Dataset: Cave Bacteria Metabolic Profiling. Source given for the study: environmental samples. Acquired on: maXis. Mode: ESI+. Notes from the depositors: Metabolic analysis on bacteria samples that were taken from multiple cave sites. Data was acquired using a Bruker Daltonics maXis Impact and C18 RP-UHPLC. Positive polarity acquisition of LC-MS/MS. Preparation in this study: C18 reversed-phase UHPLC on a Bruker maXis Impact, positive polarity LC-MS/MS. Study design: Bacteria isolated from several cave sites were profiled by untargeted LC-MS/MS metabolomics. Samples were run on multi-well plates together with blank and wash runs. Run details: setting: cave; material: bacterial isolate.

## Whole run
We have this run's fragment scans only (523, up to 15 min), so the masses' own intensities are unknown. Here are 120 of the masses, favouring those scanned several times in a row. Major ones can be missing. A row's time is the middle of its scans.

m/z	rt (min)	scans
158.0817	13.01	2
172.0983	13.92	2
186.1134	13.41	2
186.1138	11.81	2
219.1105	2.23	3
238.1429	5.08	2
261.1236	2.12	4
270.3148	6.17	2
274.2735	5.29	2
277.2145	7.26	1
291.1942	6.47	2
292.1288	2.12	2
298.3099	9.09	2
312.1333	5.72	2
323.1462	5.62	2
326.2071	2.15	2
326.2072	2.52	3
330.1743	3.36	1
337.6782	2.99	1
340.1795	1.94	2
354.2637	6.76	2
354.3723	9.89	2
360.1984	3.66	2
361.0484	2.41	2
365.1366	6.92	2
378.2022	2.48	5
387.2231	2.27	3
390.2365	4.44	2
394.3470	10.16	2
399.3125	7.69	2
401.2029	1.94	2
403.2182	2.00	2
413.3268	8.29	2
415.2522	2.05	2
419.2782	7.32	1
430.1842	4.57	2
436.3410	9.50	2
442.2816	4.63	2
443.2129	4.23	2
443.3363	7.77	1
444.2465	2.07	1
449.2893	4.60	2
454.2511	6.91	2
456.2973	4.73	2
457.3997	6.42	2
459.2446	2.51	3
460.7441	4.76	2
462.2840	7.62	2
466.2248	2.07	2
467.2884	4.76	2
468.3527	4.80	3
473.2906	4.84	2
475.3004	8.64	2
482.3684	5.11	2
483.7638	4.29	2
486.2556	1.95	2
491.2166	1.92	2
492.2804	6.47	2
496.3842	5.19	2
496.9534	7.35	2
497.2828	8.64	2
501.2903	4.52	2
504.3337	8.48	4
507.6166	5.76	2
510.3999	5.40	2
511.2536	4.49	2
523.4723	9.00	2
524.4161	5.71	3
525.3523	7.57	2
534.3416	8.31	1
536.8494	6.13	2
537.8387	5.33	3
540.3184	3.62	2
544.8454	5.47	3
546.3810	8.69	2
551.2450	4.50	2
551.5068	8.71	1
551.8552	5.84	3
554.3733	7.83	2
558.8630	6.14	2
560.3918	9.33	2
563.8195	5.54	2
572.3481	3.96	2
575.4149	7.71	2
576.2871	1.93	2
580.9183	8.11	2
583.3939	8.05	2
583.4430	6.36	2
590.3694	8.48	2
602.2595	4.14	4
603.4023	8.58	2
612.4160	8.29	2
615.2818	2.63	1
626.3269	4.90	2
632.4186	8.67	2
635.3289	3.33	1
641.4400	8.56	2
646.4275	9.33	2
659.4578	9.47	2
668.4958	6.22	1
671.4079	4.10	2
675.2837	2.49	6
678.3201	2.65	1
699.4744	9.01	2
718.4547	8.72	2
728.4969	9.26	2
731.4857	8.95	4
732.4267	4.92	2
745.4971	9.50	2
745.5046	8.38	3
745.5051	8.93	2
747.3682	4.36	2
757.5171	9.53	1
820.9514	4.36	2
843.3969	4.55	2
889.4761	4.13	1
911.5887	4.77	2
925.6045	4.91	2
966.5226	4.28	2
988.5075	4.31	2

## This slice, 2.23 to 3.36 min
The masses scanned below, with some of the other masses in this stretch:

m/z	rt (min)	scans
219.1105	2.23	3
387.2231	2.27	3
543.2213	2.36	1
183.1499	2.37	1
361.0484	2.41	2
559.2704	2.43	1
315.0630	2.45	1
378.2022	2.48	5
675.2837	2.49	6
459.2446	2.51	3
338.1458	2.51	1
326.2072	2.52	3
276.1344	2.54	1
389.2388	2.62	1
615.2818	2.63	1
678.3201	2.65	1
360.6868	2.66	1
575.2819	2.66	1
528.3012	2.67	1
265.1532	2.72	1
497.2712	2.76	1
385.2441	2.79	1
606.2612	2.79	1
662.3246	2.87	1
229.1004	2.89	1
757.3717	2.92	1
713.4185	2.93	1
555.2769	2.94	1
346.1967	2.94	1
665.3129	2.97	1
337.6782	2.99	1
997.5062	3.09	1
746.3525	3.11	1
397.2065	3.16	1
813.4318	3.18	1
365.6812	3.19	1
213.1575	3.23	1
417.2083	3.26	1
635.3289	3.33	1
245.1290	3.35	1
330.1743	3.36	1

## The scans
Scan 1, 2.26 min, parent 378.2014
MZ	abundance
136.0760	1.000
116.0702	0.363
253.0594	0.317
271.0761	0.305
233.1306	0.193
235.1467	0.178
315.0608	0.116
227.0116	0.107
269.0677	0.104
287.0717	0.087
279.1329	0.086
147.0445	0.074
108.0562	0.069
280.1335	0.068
C19H28N3O5+; most likely C19H27N3O5 as [M+H]+. No structure assigned. Class: Carboxylic acids and derivatives.
Ranked candidates for C19H27N3O5 [M+H]+:
Tyr-Val-Pro, CC(C)C(NC(=O)C(N)Cc1ccc(O)cc1)C(=O)N1CCCC1C(=O)O, p=0.20
Val-Tyr-Pro, CC(C)C(N)C(=O)NC(Cc1ccc(O)cc1)C(=O)N1CCCC1C(=O)O, p=0.20
something else, p=0.60
Peak assignments:
280.1335: C18H18NO2+
279.1329: C14H19N2O4+ (loss of C5H9NO)
147.0445: C9H7O2+
136.0760: C8H10NO+
116.0702: C5H10NO2+
108.0562: C5H6N3+

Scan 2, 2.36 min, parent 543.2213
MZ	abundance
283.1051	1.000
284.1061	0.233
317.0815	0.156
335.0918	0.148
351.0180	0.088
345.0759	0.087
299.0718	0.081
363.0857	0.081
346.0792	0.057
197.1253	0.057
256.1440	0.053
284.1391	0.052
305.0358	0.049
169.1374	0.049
The ion is C28H32N4NaO6+. A better scan would help confirm this.

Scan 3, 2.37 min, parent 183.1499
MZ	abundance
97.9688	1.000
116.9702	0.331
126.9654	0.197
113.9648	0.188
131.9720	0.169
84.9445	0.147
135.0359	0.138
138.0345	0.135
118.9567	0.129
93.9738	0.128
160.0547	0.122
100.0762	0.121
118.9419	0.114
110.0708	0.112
Tentative composition C10H19N2O+. Possibly formed in the source. Some main peaks are unassigned, so the spectrum may be mixed.

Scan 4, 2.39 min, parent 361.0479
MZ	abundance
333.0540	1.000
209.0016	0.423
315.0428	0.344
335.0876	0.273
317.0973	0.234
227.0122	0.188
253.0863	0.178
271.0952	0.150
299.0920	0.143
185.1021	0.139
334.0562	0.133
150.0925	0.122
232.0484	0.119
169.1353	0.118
Tentative composition C18H14ClO6+.
Peak assignments:
333.0540: C17H14ClO5+ (loss of CO)
315.0428: C17H12ClO4+ (loss of CH2O2)
253.0863: C16H13O3+ (loss of C2HClO3)
209.0016: C10H6ClO3+ (loss of C8H8O3)

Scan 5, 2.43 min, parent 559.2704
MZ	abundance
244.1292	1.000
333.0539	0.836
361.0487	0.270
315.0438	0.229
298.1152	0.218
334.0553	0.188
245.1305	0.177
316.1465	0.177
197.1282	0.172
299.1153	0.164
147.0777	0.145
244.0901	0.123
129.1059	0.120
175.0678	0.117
C23H39N6O10+; most likely C23H38N6O10 as [M+H]+. No structure assigned. A better scan would help confirm this.
Peak assignments:
333.0539: C11H13N2O10+
316.1465: C8H22N5O8+
315.0438: C11H11N2O9+
244.1292: C10H18N3O4+
197.1282: C10H17N2O2+
147.0777: C5H11N2O3+

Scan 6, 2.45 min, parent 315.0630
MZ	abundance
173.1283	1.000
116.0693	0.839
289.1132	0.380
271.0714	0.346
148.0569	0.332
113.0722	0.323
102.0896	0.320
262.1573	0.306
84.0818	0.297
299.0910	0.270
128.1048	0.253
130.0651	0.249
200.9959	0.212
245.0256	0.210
Precursor loses CO2 to 271.0714. Fragments with one fitting formula: 116.0693 C5H10NO2+, 113.0722 C5H9N2O+, 84.0818 C5H10N+.

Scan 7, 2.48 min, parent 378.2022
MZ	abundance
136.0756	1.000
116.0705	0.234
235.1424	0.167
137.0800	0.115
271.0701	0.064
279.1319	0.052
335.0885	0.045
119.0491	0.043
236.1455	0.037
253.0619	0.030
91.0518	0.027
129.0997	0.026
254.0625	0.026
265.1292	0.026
[M+H]+ of C19H27N3O5; probably Tyr-Val-Pro, CC(C)C(NC(=O)C(N)Cc1ccc(O)cc1)C(=O)N1CCCC1C(=O)O or a near isomer.
Peak assignments:
279.1319: C14H19N2O4+ (loss of C5H9NO)
235.1424: C13H19N2O2+ (loss of C6H9NO3)
136.0756: C8H10NO+
119.0491: C8H7O+
116.0705: C5H10NO2+

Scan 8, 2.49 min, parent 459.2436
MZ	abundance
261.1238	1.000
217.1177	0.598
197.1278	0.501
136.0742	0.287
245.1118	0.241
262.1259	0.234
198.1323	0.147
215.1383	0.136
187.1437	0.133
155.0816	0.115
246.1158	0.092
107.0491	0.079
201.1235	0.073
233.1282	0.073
C20H35N4O8+; most likely C20H34N4O8 as [M+H]+. No structure assigned. Class: Polypeptides. A better scan would help confirm this.
Ranked candidates for C20H34N4O8 [M+H]+:
CCC(C)C(NC(=O)C(N)CCC(=O)O)C(=O)N1CCCC1C(=O)NC(C(=O)O)C(C)O (in silico), p=0.08
CC(C)CC(NC(=O)C(N)CCC(=O)O)C(=O)N1CCCC1C(=O)NC(C(=O)O)C(C)O (in silico), p=0.05
something else, p=0.87
Peak assignments:
233.1282: C13H17N2O2+
217.1177: C9H17N2O4+
215.1383: C10H19N2O3+
201.1235: C9H17N2O3+
197.1278: C10H17N2O2+
187.1437: C9H19N2O2+
155.0816: C7H11N2O2+
107.0491: C7H7O+

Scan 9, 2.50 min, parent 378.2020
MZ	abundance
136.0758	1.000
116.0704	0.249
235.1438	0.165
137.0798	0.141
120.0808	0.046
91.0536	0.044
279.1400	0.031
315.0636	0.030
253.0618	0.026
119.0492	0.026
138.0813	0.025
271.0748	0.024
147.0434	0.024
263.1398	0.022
[M+H]+ of C19H27N3O5; probably Tyr-Val-Pro, CC(C)C(NC(=O)C(N)Cc1ccc(O)cc1)C(=O)N1CCCC1C(=O)O or a near isomer. Class: Carboxylic acids and derivatives.
Peak assignments:
235.1438: C13H19N2O2+ (loss of C6H9NO3)
136.0758: C8H10NO+
120.0808: C8H10N+
116.0704: C5H10NO2+
91.0536: C7H7+

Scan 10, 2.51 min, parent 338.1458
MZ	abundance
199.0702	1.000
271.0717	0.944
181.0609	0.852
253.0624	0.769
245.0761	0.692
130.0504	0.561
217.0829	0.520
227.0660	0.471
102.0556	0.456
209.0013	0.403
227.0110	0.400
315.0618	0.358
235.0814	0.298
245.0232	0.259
Fragments with one fitting formula: 102.0556 C4H8NO2+.

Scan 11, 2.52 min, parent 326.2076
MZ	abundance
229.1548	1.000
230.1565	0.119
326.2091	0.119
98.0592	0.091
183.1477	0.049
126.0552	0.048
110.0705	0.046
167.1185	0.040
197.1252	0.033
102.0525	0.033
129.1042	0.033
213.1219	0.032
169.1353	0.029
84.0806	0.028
[M+H]+ of C16H27N3O4; a weak lead is Pro-Pro-Ile, CCC(C)C(NC(=O)C1CCCN1C(=O)C1CCCN1)C(=O)O or something close to it. Class: Polypeptides.
Ranked candidates for C16H27N3O4 [M+H]+:
Pro-Pro-Ile, CCC(C)C(NC(=O)C1CCCN1C(=O)C1CCCN1)C(=O)O, p=0.12
Pro-Pro-Leu, CC(C)CC(NC(=O)C1CCCN1C(=O)C1CCCN1)C(=O)O, p=0.03
something else, p=0.85
Peak assignments:
326.2091: C16H28N3O4+ (precursor)
229.1548: C11H21N2O3+ (loss of C5H7NO)
183.1477: C10H19N2O+ (loss of C6H9NO3)
167.1185: C9H15N2O+ (loss of C7H13NO3)
126.0552: C6H8NO2+
110.0705: C5H8N3+
98.0592: C5H8NO+

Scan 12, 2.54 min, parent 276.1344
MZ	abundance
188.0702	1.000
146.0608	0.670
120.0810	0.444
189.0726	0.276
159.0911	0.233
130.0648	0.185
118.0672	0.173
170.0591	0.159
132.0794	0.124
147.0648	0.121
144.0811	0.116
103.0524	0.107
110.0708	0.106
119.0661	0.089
[M+H]+ of C14H17N3O3; a weak lead is Alanyl-tryptophan, CC(N)C(=O)NC(Cc1c[nH]c2ccccc12)C(=O)O or something close to it. Class: Carboxylic acids and derivatives. A better scan would help confirm this.
Peak assignments:
188.0702: C11H10NO2+ (loss of C3H8N2O)
170.0591: C11H8NO+ (loss of C3H10N2O2)
159.0911: C10H11N2+ (loss of C4H7NO3)
146.0608: C9H8NO+ (loss of C5H10N2O2)
144.0811: C10H10N+ (loss of C4H8N2O3)
132.0794: C9H10N+ (loss of C5H8N2O3)
130.0648: C9H8N+ (loss of C5H10N2O3)
120.0810: C8H10N+ (loss of C6H8N2O3)
110.0708: C5H8N3+ (loss of C9H10O3)
103.0524: C8H7+ (loss of C6H11N3O3)

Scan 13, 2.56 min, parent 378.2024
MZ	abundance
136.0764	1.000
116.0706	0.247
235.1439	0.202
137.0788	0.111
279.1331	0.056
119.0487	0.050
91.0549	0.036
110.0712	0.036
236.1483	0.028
[M+H]+ of C19H27N3O5; probably Tyr-Val-Pro, CC(C)C(NC(=O)C(N)Cc1ccc(O)cc1)C(=O)N1CCCC1C(=O)O or a near isomer. Class: Carboxylic acids and derivatives.
Peak assignments:
279.1331: C14H19N2O4+ (loss of C5H9NO)
235.1439: C13H19N2O2+ (loss of C6H9NO3)
136.0764: C8H10NO+
119.0487: C8H7O+
116.0706: C5H10NO2+

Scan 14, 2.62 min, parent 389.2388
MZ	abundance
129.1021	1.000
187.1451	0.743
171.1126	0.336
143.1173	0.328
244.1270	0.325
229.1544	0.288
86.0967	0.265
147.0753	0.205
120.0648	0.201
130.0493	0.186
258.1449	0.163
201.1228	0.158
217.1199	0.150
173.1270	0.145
C17H33N4O6+; most likely C17H32N4O6 as [M+H]+. No structure assigned.
Peak assignments:
258.1449: C11H20N3O4+ (loss of C6H13NO2)
244.1270: C10H18N3O4+ (loss of C7H15NO2)
229.1544: C11H21N2O3+ (loss of C6H12N2O3)
201.1228: C9H17N2O3+ (loss of C8H16N2O3)
187.1451: C9H19N2O2+
173.1270: C8H17N2O2+
171.1126: C8H15N2O2+
147.0753: C5H11N2O3+
143.1173: C7H15N2O+
130.0493: C5H8NO3+
129.1021: C6H13N2O+
120.0648: C4H10NO3+
86.0967: C5H12N+

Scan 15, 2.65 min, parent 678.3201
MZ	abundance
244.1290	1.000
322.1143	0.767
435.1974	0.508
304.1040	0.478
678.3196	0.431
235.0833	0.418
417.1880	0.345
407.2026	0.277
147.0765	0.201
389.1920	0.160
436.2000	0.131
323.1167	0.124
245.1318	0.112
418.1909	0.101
Tentative composition C29H44N9O10+.
Peak assignments:
678.3196: C29H44N9O10+ (precursor)
147.0765: C5H11N2O3+

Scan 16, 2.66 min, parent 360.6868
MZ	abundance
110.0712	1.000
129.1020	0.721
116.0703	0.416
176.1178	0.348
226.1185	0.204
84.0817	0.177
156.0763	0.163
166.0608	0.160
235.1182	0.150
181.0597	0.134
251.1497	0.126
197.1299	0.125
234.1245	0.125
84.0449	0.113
Fragments with one fitting formula: 116.0703 C5H10NO2+, 84.0817 C5H10N+.

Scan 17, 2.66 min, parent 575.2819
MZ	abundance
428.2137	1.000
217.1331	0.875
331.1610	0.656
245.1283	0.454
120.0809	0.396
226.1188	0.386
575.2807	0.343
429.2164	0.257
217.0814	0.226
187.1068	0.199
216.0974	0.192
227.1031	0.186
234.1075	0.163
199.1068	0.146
[M+H]+ of C27H38N6O8; probably NC(=O)CCC(NC(=O)C1CCCN1C(=O)C1CCCN1C(=O)C(N)Cc1ccccc1)C(=O)NC(CO)C(=O)O or a near isomer. Class: Polypeptides.
Peak assignments:
575.2807: C27H39N6O8+ (precursor)
245.1283: C14H17N2O2+
234.1075: C8H16N3O5+
226.1188: C10H16N3O3+
217.1331: C13H17N2O+
216.0974: C8H14N3O4+
199.1068: C9H15N2O3+
187.1068: C8H15N2O3+
120.0809: C8H10N+

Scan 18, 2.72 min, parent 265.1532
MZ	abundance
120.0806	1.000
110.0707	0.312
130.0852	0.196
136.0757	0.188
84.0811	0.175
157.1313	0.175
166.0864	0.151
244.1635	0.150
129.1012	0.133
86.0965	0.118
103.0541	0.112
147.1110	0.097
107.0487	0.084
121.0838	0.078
Tentative composition C14H21N2O3+. Class: Carboxylic acids and derivatives.
Peak assignments:
166.0864: C9H12NO2+ (loss of C5H9NO)
147.1110: C6H15N2O2+ (loss of C8H6O)
136.0757: C8H10NO+ (loss of C6H11NO2)
130.0852: C6H12NO2+ (loss of C8H9NO)
129.1012: C6H13N2O+ (loss of C8H8O2)
120.0806: C8H10N+ (loss of C6H11NO3)
107.0487: C7H7O+ (loss of C7H14N2O2)
103.0541: C8H7+ (loss of C6H14N2O3)
86.0965: C5H12N+ (loss of C9H9NO3)
84.0811: C5H10N+ (loss of C9H11NO3)

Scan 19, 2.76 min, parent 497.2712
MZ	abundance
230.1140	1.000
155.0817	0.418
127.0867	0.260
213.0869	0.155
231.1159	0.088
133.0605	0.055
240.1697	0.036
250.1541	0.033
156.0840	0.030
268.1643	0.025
[M+H]+ of C22H36N6O7; a weak lead is CCC(C)C(NC(=O)C1CCCN1C(=O)CN)C(=O)N1CCCC1C(=O)NC(CC(N)=O)C(=O)O or something close to it. Class: Polypeptides.
Peak assignments:
230.1140: C9H16N3O4+
155.0817: C7H11N2O2+
133.0605: C4H9N2O3+
127.0867: C6H11N2O+

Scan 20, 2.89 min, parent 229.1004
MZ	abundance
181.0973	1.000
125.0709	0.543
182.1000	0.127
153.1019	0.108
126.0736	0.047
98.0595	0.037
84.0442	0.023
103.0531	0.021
[M+H]+ of C10H16N2O2S; a weak lead is cyclo(methionylpropyl), CSCCC1NC(=O)C2CCCN2C1=O or something close to it.
Peak assignments:
181.0973: C9H13N2O2+ (loss of CH4S)
153.1019: C8H13N2O+ (loss of C2H4OS)
125.0709: C6H9N2O+ (loss of C4H8OS)

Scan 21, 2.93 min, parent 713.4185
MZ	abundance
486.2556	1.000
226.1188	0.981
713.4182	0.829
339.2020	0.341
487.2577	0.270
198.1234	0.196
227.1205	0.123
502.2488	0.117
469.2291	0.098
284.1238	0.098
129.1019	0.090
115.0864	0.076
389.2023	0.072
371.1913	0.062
The ion is C32H57N8O10+. Class: Carboxylic acids and derivatives.
Peak assignments:
713.4182: C32H57N8O10+ (precursor)
502.2488: C21H36N5O9+
226.1188: C10H16N3O3+
198.1234: C9H16N3O2+
129.1019: C6H13N2O+
115.0864: C5H11N2O+

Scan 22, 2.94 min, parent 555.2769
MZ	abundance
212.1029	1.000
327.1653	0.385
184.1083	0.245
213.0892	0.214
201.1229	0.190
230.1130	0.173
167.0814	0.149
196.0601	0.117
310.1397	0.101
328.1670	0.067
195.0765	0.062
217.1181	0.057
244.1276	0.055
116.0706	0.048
C24H39N6O9+; most likely C24H38N6O9 as [M+H]+. No structure assigned. Class: Polypeptides.
Ranked candidates for C24H38N6O9 [M+H]+:
CCC(C)C(NC(=O)C(N)CC(=O)O)C(=O)N1CCCC1C(=O)NC(CC(N)=O)C(=O)N1CCCC1C(=O)O (in silico), p=0.07
CC(C)CC(NC(=O)C(N)CC(=O)O)C(=O)N1CCCC1C(=O)NC(CC(N)=O)C(=O)N1CCCC1C(=O)O (in silico), p=0.03
something else, p=0.90
Peak assignments:
310.1397: C14H20N3O5+
230.1130: C9H16N3O4+
212.1029: C9H14N3O3+
201.1229: C9H17N2O3+
195.0765: C9H11N2O3+
184.1083: C8H14N3O2+
167.0814: C8H11N2O2+
116.0706: C5H10NO2+

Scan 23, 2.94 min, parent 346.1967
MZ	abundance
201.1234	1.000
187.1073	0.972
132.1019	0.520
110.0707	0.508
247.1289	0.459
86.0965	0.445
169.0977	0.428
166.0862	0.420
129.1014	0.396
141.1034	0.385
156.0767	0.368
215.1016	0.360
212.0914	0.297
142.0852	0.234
C15H28N3O6+; most likely C15H27N3O6 as [M+H]+. No structure assigned.
Ranked candidates for C15H27N3O6 [M+H]+:
Val-Asp-Leu, CC(C)CC(NC(=O)C(CC(=O)O)NC(=O)C(N)C(C)C)C(=O)O, p=0.11
something else, p=0.89
Peak assignments:
247.1289: C10H19N2O5+ (loss of C5H9NO)
215.1016: C9H15N2O4+ (loss of C6H13NO2)
212.0914: C10H14NO4+ (loss of C5H14N2O2)
201.1234: C9H17N2O3+ (loss of C6H11NO3)
187.1073: C8H15N2O3+ (loss of C7H13NO3)
169.0977: C8H13N2O2+ (loss of C7H15NO4)
166.0862: C9H12NO2+ (loss of C6H16N2O4)
156.0767: C6H10N3O2+ (loss of C9H18O4)
142.0852: C7H12NO2+
141.1034: C7H13N2O+
132.1019: C6H14NO2+
129.1014: C6H13N2O+
110.0707: C5H8N3+
86.0965: C5H12N+

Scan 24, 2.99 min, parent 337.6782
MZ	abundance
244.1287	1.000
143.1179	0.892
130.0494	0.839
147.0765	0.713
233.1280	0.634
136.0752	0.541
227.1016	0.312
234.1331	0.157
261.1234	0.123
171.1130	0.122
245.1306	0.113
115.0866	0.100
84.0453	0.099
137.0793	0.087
Fragments with one fitting formula: 115.0866 C5H11N2O+, 84.0453 C4H6NO+.

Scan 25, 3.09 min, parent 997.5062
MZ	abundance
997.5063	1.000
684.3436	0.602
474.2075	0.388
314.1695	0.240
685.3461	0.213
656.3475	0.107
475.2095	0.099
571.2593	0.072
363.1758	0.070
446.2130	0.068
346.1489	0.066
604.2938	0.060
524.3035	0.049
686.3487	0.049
C46H69N12O13+; most likely C46H68N12O13 as [M+H]+. No structure assigned.
Ranked candidates for C46H68N12O13 [M+H]+:
CC(C)CC(NC(=O)C1CCCN1C(=O)C(CCC(N)=O)NC(=O)C(Cc1cnc[nH]1)NC(=O)C1CCCN1C(=O)C1CCC(=O)N1)C(=O)N1CCCC1C(=O)N1CCCC1C(=O)NC(C(=O)O)C(C)O (in silico), p=0.08
CCC(C)C(NC(=O)C1CCCN1C(=O)C(CCC(N)=O)NC(=O)C(Cc1cnc[nH]1)NC(=O)C1CCCN1C(=O)C1CCC(=O)N1)C(=O)N1CCCC1C(=O)N1CCCC1C(=O)NC(C(=O)O)C(C)O (in silico), p=0.03
something else, p=0.89

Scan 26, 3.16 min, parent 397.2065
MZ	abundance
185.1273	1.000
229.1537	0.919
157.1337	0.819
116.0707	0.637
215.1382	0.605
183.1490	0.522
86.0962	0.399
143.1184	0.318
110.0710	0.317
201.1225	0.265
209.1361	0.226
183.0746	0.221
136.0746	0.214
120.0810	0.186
C18H29N4O6+; most likely C18H28N4O6 as [M+H]+. No structure assigned. A better scan would help confirm this.
Peak assignments:
229.1537: C11H21N2O3+ (loss of C7H8N2O3)
215.1382: C10H19N2O3+ (loss of C8H10N2O3)
201.1225: C9H17N2O3+ (loss of C9H12N2O3)
185.1273: C9H17N2O2+
183.1490: C10H19N2O+
157.1337: C8H17N2O+
143.1184: C7H15N2O+
120.0810: C8H10N+
116.0707: C5H10NO2+
110.0710: C5H8N3+
86.0962: C5H12N+

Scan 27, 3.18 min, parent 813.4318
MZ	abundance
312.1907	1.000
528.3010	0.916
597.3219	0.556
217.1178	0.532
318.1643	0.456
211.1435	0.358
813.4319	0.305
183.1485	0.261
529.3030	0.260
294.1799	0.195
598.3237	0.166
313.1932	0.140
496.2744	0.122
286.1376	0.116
C36H61N8O13+; most likely C36H60N8O13 as [M+H]+. No structure assigned.
Peak assignments:
813.4319: C36H61N8O13+ (precursor)
183.1485: C10H19N2O+

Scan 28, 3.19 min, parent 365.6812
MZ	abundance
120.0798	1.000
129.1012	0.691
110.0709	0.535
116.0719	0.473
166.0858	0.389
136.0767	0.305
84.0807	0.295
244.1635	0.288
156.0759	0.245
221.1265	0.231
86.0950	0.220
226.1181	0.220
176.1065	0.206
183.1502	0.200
Fragments with one fitting formula: 116.0719 C5H10NO2+, 86.0950 C5H12N+, 84.0807 C5H10N+.

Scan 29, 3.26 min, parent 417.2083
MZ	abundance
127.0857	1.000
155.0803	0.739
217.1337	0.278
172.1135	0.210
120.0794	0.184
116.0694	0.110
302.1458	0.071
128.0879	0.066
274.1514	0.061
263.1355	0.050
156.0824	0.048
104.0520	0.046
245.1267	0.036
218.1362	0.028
C21H29N4O5+; most likely C21H28N4O5 as [M+H]+. No structure assigned. Class: Polypeptides.
Ranked candidates for C21H28N4O5 [M+H]+:
NCC(=O)N1CCCC1C(=O)NC(Cc1ccccc1)C(=O)N1CCCC1C(=O)O (in silico), p=0.21
something else, p=0.79
Peak assignments:
263.1355: C9H19N4O5+ (loss of C12H10)
217.1337: C13H17N2O+
172.1135: C12H14N+
155.0803: C7H11N2O2+
127.0857: C6H11N2O+
120.0794: C8H10N+

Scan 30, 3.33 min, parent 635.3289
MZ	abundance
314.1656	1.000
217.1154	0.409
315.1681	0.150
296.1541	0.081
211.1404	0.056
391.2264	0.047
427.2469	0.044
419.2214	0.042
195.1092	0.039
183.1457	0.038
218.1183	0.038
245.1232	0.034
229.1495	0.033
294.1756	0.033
Ranked ion formulas (unconfirmed): C34H48N2NaO8+ 0.08.

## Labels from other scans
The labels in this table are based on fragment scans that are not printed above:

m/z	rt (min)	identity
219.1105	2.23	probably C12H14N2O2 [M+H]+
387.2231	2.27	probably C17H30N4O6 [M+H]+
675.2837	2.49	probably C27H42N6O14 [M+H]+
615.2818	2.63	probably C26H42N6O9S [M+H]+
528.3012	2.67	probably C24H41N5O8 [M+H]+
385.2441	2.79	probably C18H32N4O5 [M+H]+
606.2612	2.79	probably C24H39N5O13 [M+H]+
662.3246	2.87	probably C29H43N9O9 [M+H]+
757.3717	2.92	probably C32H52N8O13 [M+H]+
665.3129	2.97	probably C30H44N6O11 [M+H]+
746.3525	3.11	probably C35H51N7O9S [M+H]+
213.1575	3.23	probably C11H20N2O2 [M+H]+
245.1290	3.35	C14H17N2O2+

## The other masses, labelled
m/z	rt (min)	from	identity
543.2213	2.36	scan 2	probably C28H32N4NaO6+
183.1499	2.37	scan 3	tentatively C10H19N2O+ (the spectrum may be mixed)
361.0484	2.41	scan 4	tentatively C18H14ClO6+
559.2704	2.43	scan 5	probably C23H38N6O10 [M+H]+
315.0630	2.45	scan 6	unknown
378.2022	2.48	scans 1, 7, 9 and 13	likely Tyr-Val-Pro or an isomer, C19H27N3O5 [M+H]+
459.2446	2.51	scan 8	probably C20H34N4O8 [M+H]+
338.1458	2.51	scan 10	unknown
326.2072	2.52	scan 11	tentatively Pro-Pro-Ile or an isomer, C16H27N3O4 [M+H]+
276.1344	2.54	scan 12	tentatively Alanyl-tryptophan or an isomer, C14H17N3O3 [M+H]+
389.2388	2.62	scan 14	probably C17H32N4O6 [M+H]+
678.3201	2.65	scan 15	tentatively C29H44N9O10+
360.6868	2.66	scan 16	unknown
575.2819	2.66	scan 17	likely NC(=O)CCC(NC(=O)C1CCCN1C(=O)C1CCCN1C(=O)C(N)Cc1ccccc1)C(=O)NC(CO)C(=O)O or an isomer, C27H38N6O8 [M+H]+
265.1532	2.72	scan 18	tentatively C14H21N2O3+
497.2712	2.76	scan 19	tentatively CCC(C)C(NC(=O)C1CCCN1C(=O)CN)C(=O)N1CCCC1C(=O)NC(CC(N)=O)C(=O)O or an isomer, C22H36N6O7 [M+H]+
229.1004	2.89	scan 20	tentatively cyclo(methionylpropyl) or an isomer, C10H16N2O2S [M+H]+
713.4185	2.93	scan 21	C32H57N8O10+
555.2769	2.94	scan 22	probably C24H38N6O9 [M+H]+
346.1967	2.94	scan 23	probably C15H27N3O6 [M+H]+
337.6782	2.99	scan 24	unknown
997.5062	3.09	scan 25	probably C46H68N12O13 [M+H]+
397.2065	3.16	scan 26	probably C18H28N4O6 [M+H]+
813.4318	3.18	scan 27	probably C36H60N8O13 [M+H]+
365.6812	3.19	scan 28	unknown
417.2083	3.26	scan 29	probably C21H28N4O5 [M+H]+
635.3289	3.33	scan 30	unknown
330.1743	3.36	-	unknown